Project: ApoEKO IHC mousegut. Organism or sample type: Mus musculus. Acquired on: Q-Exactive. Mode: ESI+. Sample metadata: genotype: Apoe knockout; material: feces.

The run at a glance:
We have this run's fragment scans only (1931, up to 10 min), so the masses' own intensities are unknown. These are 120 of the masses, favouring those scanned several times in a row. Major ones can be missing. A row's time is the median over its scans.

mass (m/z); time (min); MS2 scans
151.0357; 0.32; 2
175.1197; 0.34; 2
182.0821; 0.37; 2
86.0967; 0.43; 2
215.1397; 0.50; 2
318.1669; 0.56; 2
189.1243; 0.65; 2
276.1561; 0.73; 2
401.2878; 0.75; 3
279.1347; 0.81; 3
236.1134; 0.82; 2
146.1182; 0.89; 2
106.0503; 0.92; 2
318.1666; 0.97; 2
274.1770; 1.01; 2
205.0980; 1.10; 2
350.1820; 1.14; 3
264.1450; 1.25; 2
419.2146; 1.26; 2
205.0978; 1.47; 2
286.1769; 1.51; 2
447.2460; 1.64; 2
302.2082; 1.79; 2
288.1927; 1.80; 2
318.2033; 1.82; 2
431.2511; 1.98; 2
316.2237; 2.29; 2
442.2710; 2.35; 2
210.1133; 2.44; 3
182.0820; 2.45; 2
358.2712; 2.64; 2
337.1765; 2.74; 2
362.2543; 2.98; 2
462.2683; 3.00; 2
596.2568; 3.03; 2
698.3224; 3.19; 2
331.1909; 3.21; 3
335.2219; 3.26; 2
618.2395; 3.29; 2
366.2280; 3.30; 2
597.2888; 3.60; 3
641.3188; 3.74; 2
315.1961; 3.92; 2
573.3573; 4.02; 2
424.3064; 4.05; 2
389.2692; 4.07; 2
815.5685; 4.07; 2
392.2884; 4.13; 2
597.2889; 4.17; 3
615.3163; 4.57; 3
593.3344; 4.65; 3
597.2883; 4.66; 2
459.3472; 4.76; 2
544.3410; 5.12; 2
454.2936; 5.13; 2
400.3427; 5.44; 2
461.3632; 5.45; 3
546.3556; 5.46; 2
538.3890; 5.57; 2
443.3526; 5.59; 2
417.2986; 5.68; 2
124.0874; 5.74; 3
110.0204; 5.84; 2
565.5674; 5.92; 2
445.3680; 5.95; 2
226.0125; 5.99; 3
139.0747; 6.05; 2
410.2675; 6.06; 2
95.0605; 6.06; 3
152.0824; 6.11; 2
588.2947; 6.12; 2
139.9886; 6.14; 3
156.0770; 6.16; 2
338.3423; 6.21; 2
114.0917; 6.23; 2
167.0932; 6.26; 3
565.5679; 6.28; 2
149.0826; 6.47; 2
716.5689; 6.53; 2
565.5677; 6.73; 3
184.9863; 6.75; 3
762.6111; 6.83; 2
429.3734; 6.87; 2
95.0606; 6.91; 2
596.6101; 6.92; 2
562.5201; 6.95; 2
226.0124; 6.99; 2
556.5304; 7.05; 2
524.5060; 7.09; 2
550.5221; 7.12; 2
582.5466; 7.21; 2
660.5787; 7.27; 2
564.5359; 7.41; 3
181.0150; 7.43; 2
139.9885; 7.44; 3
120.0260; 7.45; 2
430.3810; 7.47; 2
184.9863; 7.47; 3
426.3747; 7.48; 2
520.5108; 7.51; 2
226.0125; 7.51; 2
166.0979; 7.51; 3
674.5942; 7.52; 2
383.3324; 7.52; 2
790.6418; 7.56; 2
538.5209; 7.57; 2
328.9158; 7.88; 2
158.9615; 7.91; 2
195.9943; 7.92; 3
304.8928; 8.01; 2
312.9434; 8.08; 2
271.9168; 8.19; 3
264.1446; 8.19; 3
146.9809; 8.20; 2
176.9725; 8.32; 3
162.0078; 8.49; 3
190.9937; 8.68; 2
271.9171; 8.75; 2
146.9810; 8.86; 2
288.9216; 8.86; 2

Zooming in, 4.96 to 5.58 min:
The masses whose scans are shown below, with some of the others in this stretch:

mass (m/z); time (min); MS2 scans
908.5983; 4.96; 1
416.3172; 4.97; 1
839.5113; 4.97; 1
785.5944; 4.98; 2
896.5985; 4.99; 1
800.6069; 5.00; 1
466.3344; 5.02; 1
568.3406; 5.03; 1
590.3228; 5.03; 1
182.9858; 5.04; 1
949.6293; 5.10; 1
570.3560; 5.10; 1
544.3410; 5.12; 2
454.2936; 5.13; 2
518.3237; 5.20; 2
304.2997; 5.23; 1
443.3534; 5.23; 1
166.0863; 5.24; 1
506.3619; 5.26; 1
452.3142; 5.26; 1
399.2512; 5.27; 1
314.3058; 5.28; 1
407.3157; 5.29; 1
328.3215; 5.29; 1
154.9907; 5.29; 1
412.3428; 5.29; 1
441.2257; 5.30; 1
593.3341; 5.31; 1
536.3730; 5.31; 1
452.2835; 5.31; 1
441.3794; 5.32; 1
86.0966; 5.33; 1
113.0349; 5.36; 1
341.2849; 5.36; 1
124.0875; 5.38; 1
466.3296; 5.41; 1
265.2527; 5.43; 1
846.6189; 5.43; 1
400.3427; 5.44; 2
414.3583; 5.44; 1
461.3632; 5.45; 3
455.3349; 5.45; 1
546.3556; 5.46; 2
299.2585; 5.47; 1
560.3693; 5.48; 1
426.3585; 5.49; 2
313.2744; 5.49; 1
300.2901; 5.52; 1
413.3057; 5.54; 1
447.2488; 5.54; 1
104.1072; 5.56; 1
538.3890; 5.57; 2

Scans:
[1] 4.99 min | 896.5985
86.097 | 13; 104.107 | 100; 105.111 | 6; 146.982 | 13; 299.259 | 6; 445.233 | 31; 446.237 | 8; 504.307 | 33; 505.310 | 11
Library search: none. No confident formula. Low-mass fragments fit 104.107 C5H14NO+, 86.097 C5H12N+. Commonly read as 104.107 (choline), though other structures fit.

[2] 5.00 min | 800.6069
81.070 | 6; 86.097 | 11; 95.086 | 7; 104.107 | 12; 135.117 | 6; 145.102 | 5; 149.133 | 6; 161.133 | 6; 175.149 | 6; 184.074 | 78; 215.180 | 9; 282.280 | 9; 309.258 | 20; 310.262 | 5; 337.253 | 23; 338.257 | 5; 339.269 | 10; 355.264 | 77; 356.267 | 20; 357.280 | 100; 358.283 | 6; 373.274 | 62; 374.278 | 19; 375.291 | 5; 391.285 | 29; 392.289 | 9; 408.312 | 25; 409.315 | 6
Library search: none. No confident formula. Low-mass fragments fit 161.133 C12H17+, 149.133 C11H17+, 145.102 C11H13+, 135.117 C10H15+, 104.107 C5H14NO+, 95.086 C7H11+, 86.097 C5H12N+, 81.070 C6H9+.

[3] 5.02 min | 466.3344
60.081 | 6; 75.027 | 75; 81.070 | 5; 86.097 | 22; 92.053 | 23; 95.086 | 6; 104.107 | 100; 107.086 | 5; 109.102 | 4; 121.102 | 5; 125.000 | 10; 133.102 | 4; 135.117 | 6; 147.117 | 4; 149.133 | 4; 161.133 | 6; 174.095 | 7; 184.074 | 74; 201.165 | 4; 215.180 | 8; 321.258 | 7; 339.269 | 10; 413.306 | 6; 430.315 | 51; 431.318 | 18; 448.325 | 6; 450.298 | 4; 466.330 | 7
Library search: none. No confident formula. Losses from the precursor: 2 H2O to 430.315. Low-mass fragments fit 161.133 C12H17+, 135.117 C10H15+, 107.086 C8H11+, 104.107 C5H14NO+, 95.086 C7H11+, 86.097 C5H12N+, 60.081 C3H10N+. Commonly read as 104.107 (choline), though other structures fit.

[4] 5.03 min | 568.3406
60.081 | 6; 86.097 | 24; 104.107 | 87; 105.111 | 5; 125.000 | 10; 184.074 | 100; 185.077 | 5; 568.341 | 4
LPC 22:6, C30H50NO7P, [M+H]+; lysophosphatidylcholine by its class-specific fragments.
Peak formulas, by exact mass: 60.081 C3H10N+ | 86.097 C5H12N+ | 104.107 C5H14NO+ | 125.000 C2H6O4P+ | 184.074 C5H15NO4P+ | 568.341 C30H51NO7P+ (precursor)

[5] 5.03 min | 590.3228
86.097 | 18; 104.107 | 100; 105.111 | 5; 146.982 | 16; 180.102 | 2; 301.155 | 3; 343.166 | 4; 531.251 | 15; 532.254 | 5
Comes out with scan 4, and together they fit one molecule, C30H50NO7P, as [M+H]+ there and [M+Na]+ here. A weak lead: LPC 22:6, C30H50NO7P, [M+Na]+. (p = 0.69).
Peak formulas, by exact mass: 86.097 C5H12N+ | 104.107 C5H14NO+ | 146.982 C2H5NaO4P+ | 343.166 C15H29NaO5P+ | 531.251 C27H41NaO7P+ loss of C3H9N

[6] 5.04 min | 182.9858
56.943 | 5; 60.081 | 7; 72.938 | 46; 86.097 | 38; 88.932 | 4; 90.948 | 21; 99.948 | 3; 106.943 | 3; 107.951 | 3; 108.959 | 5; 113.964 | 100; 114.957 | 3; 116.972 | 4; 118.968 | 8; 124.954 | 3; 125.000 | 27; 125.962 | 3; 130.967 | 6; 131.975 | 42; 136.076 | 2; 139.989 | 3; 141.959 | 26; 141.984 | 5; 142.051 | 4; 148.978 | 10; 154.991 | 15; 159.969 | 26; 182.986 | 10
Likely inorganic or metal-containing ion. (p = 0.80)

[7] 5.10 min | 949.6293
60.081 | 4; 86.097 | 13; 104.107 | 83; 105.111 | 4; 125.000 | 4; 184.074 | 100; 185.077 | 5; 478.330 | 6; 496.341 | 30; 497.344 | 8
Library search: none. No confident formula. Low-mass fragments fit 104.107 C5H14NO+, 86.097 C5H12N+. Commonly read as 104.107 (choline), though other structures fit.

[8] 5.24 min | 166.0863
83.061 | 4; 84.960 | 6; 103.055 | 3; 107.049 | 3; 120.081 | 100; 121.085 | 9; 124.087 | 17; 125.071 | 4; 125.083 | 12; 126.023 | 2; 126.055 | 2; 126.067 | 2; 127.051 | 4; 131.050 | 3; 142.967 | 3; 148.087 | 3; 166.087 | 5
[M+H]+ of C9H11NO2, probably Phenylalanine, NC(Cc1ccccc1)C(=O)O. (p = 0.88). Likely class: Carboxylic acids and derivatives.
Chance of each structure for C9H11NO2 [M+H]+: Phenylalanine, NC(Cc1ccccc1)C(=O)O, p=0.88 | none of these, p=0.12
Peak formulas, by exact mass: 120.081 C8H10N+ phenylalanine immonium | 166.087 C9H12NO2+ (precursor)

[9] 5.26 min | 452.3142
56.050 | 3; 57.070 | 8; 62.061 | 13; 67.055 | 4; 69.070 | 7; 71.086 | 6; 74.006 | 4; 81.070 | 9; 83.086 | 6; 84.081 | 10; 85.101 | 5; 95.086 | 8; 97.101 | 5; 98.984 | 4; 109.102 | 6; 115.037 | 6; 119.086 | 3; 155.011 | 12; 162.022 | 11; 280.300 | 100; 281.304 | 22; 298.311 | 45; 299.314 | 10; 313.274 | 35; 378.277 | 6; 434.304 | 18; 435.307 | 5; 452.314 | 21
A weak lead: LPE O-17:1, C22H46NO6P, [M+H]+. (p = 0.58).
Peak formulas, by exact mass: 57.070 C4H9+ | 62.061 C2H8NO+ | 69.070 C5H9+ | 71.086 C5H11+ | 81.070 C6H9+ | 83.086 C6H11+ | 84.081 C5H10N+ | 85.101 C6H13+ | 95.086 C7H11+ | 97.101 C7H13+ | 109.102 C8H13+ | 155.011 C3H8O5P+ | 280.300 C19H38N+ loss of C3H9O6P | 298.311 C19H40NO+ loss of C3H7O5P | 313.274 C19H37O3+ loss of C3H10NO3P | 378.277 C19H41NO4P+ loss of C3H6O2 | 434.304 C22H45NO5P+ loss of H2O | 452.314 C22H47NO6P+ (precursor)

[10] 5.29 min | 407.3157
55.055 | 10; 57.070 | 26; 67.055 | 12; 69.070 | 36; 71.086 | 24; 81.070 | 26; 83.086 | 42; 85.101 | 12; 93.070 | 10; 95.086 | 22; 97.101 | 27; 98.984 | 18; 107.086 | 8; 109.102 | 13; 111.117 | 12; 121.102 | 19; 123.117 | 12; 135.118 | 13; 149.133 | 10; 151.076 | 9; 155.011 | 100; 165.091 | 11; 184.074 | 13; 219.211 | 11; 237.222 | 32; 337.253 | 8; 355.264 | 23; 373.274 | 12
Best ion formula, uncertain: C25H43O4+. This ion alone may not settle the call. (p = 0.54).
Peak formulas, by exact mass: 55.055 C4H7+ | 57.070 C4H9+ | 67.055 C5H7+ | 69.070 C5H9+ | 71.086 C5H11+ | 81.070 C6H9+ | 83.086 C6H11+ | 85.101 C6H13+ | 93.070 C7H9+ | 95.086 C7H11+ | 97.101 C7H13+ | 107.086 C8H11+ | 109.102 C8H13+ | 111.117 C8H15+ | 121.102 C9H13+ | 123.117 C9H15+ | 135.118 C10H15+ | 149.133 C11H17+ | 151.076 C9H11O2+ | 165.091 C10H13O2+ | 219.211 C16H27+ loss of C9H16O4 | 237.222 C16H29O+ loss of C9H14O3 | 337.253 C24H33O+ | 355.264 C24H35O2+ | 373.274 C24H37O3+

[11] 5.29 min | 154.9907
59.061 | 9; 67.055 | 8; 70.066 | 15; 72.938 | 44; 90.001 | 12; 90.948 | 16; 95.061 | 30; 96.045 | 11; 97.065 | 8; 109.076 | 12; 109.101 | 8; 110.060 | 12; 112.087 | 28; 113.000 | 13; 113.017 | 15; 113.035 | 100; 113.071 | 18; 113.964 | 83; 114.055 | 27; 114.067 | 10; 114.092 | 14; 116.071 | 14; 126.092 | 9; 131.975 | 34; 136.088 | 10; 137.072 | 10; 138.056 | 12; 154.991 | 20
Probably not a sample metabolite as such: iron adduct ion, FeC4H7N2O+. (p = 0.87)

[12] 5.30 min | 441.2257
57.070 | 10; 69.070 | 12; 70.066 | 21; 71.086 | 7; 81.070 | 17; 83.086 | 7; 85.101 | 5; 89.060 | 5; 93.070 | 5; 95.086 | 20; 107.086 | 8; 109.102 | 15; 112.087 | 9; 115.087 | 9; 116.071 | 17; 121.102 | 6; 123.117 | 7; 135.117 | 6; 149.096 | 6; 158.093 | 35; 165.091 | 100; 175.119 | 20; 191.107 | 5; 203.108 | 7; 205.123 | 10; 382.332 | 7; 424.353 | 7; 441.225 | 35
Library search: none. Ranked ion formulas (unconfirmed): C22H29N6O4+ 0.11. Low-mass fragments fit 158.093 C6H12N3O2+, 149.096 C10H13O+, 135.117 C10H15+, 123.117 C9H15+, 121.102 C9H13+, 116.071 C5H10NO2+, 115.087 C5H11N2O+, 112.087 C5H10N3+, 109.102 C8H13+, 107.086 C8H11+, 95.086 C7H11+, 93.070 C7H9+, 89.060 C4H9O2+, 83.086 C6H11+, 81.070 C6H9+, 71.086 C5H11+, 70.066 C4H8N+, 69.070 C5H9+, 57.070 C4H9+. Commonly read as 70.066 (proline immonium), though other structures fit.

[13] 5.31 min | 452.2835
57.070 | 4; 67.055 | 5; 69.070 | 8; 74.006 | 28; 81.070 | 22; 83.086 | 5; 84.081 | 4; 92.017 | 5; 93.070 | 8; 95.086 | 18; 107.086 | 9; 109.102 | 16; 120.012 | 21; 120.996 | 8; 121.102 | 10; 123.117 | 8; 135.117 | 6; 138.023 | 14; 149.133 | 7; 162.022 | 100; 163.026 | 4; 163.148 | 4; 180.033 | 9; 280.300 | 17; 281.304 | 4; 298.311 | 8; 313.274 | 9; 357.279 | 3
Tentatively CC(=O)NC(CS(=O)CC=C(C)CCC=C(C)CCC=C(C)CCC=C(C)C)C(=O)O (C25H41NO4S, [M+H]+). (p = 0.52).
Chance of each structure for C25H41NO4S [M+H]+: CC(=O)NC(CS(=O)CC=C(C)CCC=C(C)CCC=C(C)CCC=C(C)C)C(=O)O, p=0.52 | none of these, p=0.48
Peak formulas, by exact mass: 67.055 C5H7+ | 69.070 C5H9+ | 74.006 C2H4NS+ | 81.070 C6H9+ | 83.086 C6H11+ | 92.017 C2H6NOS+ | 93.070 C7H9+ | 95.086 C7H11+ | 107.086 C8H11+ | 109.102 C8H13+ | 120.012 C3H6NO2S+ | 120.996 C3H5O3S+ | 121.102 C9H13+ | 123.117 C9H15+ | 135.117 C10H15+ | 138.023 C3H8NO3S+ | 149.133 C11H17+ | 162.022 C5H8NO3S+ | 180.033 C5H10NO4S+ | 280.300 C19H38N+ loss of C6H4O4S | 313.274 C19H37O3+ loss of C6H5NOS

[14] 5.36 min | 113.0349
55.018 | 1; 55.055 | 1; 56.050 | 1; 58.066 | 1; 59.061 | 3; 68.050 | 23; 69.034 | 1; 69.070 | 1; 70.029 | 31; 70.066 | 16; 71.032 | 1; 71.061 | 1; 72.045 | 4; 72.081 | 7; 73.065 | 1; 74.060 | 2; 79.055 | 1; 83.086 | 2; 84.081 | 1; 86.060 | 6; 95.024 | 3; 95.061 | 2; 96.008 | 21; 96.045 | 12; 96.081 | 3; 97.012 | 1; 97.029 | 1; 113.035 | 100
Tentatively Uracil, O=c1cc[nH]c(=O)[nH]1 (C4H4N2O2, [M+H]+).

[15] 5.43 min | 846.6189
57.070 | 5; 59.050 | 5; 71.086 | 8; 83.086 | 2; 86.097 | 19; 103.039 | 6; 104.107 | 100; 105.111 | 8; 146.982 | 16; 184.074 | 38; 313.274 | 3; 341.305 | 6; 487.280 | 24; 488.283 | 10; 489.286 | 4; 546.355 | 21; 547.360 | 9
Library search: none. No confident formula. Low-mass fragments fit 104.107 C5H14NO+, 103.039 C4H7O3+, 86.097 C5H12N+, 71.086 C5H11+, 57.070 C4H9+. Commonly read as 104.107 (choline), though other structures fit.

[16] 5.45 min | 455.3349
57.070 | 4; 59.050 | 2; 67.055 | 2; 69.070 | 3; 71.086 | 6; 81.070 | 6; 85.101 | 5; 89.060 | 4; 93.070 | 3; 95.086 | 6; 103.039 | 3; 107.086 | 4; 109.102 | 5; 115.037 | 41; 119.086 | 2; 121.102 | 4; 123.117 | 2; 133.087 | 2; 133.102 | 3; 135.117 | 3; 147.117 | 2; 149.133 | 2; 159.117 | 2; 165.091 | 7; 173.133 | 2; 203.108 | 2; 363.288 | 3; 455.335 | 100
Best ion formula, uncertain: C24H48NaO6+. A better scan would help confirm this. (p = 0.72).
Peak formulas, by exact mass: 57.070 C4H9+ | 59.050 C3H7O+ | 67.055 C5H7+ | 69.070 C5H9+ | 71.086 C5H11+ | 81.070 C6H9+ | 85.101 C6H13+ | 93.070 C7H9+ | 95.086 C7H11+ | 103.039 C4H7O3+ | 107.086 C8H11+ | 109.102 C8H13+ | 115.037 C3H8NaO3+ | 119.086 C9H11+ | 121.102 C9H13+ | 123.117 C9H15+ | 133.102 C10H13+ | 135.117 C10H15+ | 147.117 C11H15+ | 149.133 C11H17+ | 159.117 C12H15+ | 165.091 C10H13O2+ | 173.133 C13H17+ | 363.288 C21H40NaO3+ loss of C3H8O3 | 455.335 C24H48NaO6+ (precursor)

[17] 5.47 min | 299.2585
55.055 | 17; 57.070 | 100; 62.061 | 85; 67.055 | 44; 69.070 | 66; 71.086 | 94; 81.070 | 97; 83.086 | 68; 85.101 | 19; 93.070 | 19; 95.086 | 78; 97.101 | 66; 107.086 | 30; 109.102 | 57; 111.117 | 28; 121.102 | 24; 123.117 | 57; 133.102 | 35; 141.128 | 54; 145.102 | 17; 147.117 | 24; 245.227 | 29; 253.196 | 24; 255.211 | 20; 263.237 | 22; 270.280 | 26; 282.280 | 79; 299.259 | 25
Likely formula C18H34O3 ([M+H]+, ion C18H35O3+). (p = 0.81). Likely class: Fatty Acyls.
Chance of each structure for C18H34O3 [M+H]+: 9-Oxooctadecanoic acid, CCCCCCCCCC(=O)CCCCCCCC(=O)O, p=0.46 | 10-Oxooctadecanoic acid, CCCCCCCCC(=O)CCCCCCCCC(=O)O, p=0.05 | FA 18:1+1O, CCCCCCCCC1OC1CCCCCCCC(=O)O, p=0.04 | none of these, p=0.45
Peak formulas, by exact mass: 55.055 C4H7+ | 57.070 C4H9+ | 67.055 C5H7+ | 69.070 C5H9+ | 71.086 C5H11+ | 81.070 C6H9+ | 83.086 C6H11+ | 85.101 C6H13+ | 93.070 C7H9+ | 95.086 C7H11+ | 97.101 C7H13+ | 107.086 C8H11+ | 109.102 C8H13+ loss of C10H22O3 | 111.117 C8H15+ loss of C10H20O3 | 121.102 C9H13+ | 123.117 C9H15+ loss of C9H20O3 | 133.102 C10H13+ | 141.128 C9H17O+ loss of C9H18O2 | 145.102 C11H13+ | 147.117 C11H15+ | 245.227 C18H29+ loss of 3 H2O | 263.237 C18H31O+ loss of 2 H2O | 299.259 C18H35O3+ (precursor)

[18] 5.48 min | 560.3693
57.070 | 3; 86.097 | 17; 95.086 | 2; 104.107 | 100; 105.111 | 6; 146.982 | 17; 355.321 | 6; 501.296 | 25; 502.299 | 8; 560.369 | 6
Probably LPC 19:0, C27H56NO7P, as [M+Na]+. (p = 0.89).
Peak formulas, by exact mass: 86.097 C5H12N+ | 104.107 C5H14NO+ | 146.982 C2H5NaO4P+ | 355.321 C22H43O3+ | 501.296 C24H47NaO7P+ loss of C3H9N | 560.369 C27H56NNaO7P+ (precursor)

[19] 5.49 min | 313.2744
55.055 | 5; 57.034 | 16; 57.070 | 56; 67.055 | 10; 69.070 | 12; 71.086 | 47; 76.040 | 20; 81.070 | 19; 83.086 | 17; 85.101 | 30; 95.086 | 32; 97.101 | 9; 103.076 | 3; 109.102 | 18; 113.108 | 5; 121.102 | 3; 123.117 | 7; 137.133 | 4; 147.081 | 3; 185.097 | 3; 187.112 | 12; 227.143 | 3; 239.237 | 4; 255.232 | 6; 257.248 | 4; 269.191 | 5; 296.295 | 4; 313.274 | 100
A weak lead: MG 16:0, C19H38O4, [M+H-H2O]+. (p = 0.67).
Peak formulas, by exact mass: 55.055 C4H7+ | 57.034 C3H5O+ | 57.070 C4H9+ | 67.055 C5H7+ | 69.070 C5H9+ | 71.086 C5H11+ | 81.070 C6H9+ | 83.086 C6H11+ | 85.101 C6H13+ | 95.086 C7H11+ | 97.101 C7H13+ | 103.076 C5H11O2+ | 109.102 C8H13+ | 121.102 C9H13+ | 123.117 C9H15+ loss of C10H22O3 | 137.133 C10H17+ loss of C9H20O3 | 239.237 C16H31O+ loss of C3H6O2 | 255.232 C16H31O2+ loss of C3H6O | 257.248 C16H33O2+ loss of C3H4O | 313.274 C19H37O3+ (precursor)

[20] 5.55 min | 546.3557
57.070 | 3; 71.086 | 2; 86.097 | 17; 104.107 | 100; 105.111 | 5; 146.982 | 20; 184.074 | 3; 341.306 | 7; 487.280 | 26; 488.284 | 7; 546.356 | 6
Likely formula C26H54NO7P ([M+Na]+, ion C26H54NNaO7P+). (p = 0.99). Likely class: Glycerophospholipids.
Peak formulas, by exact mass: 86.097 C5H12N+ | 104.107 C5H14NO+ | 146.982 C2H5NaO4P+ | 341.306 C21H41O3+ | 487.280 C23H45NaO7P+ loss of C3H9N | 546.356 C26H54NNaO7P+ (precursor)

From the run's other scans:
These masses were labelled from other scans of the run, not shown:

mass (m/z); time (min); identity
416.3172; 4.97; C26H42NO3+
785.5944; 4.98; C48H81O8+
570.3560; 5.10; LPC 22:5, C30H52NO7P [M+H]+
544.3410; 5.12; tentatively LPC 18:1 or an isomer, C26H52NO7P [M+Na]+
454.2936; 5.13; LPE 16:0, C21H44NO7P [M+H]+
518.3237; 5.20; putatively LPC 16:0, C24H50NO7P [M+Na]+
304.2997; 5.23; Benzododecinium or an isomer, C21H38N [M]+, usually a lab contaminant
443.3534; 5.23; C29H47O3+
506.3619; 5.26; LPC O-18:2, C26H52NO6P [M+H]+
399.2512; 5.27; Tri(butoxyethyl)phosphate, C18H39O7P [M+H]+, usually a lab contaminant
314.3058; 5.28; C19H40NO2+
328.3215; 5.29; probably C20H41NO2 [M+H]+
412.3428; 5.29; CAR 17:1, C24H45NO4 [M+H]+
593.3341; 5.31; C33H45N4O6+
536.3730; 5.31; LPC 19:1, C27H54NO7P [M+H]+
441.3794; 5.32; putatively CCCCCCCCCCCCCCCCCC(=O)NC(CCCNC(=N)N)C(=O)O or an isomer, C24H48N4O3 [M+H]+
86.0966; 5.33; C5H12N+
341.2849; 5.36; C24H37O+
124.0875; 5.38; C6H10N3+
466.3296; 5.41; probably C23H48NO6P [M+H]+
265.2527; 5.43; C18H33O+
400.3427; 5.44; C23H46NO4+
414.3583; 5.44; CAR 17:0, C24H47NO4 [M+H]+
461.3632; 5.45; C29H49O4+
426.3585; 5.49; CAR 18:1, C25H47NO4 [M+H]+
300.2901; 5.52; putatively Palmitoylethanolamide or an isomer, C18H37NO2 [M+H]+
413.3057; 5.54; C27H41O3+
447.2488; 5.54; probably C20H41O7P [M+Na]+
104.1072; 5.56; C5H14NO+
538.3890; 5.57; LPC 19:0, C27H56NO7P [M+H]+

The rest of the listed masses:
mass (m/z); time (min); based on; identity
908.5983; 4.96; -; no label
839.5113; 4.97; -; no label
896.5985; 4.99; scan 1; no label
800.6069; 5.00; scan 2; no label
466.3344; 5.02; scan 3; no label
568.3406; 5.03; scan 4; LPC 22:6, C30H50NO7P [M+H]+
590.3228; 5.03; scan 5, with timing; probably [M+Na]+ of the molecule that gives 568.3406 (LPC 22:6)
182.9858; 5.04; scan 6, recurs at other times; probably an inorganic or metal-containing ion (perhaps background, or a peak's tail)
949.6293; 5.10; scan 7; no label
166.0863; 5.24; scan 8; likely Phenylalanine, C9H11NO2 [M+H]+
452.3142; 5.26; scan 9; tentatively LPE O-17:1, C22H46NO6P [M+H]+
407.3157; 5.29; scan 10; tentatively C25H43O4+
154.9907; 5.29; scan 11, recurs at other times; probably an iron adduct ion (perhaps background, or a peak's tail)
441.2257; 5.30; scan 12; no label
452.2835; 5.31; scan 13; tentatively CC(=O)NC(CS(=O)CC=C(C)CCC=C(C)CCC=C(C)CCC=C(C)C)C(=O)O, C25H41NO4S [M+H]+
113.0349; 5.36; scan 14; tentatively Uracil, C4H4N2O2 [M+H]+
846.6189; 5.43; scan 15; no label
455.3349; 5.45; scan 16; tentatively C24H48NaO6+
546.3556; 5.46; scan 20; probably C26H54NO7P [M+Na]+
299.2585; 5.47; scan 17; probably C18H34O3 [M+H]+
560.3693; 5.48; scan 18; likely LPC 19:0, C27H56NO7P [M+Na]+
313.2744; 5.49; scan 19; tentatively MG 16:0, C19H38O4 [M+H-H2O]+

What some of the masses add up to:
- At 5.03 min, 2 masses probably come from one molecule, LPC 22:6 (C30H50NO7P): 568.3406 [M+H]+ and 590.3228 [M+Na]+.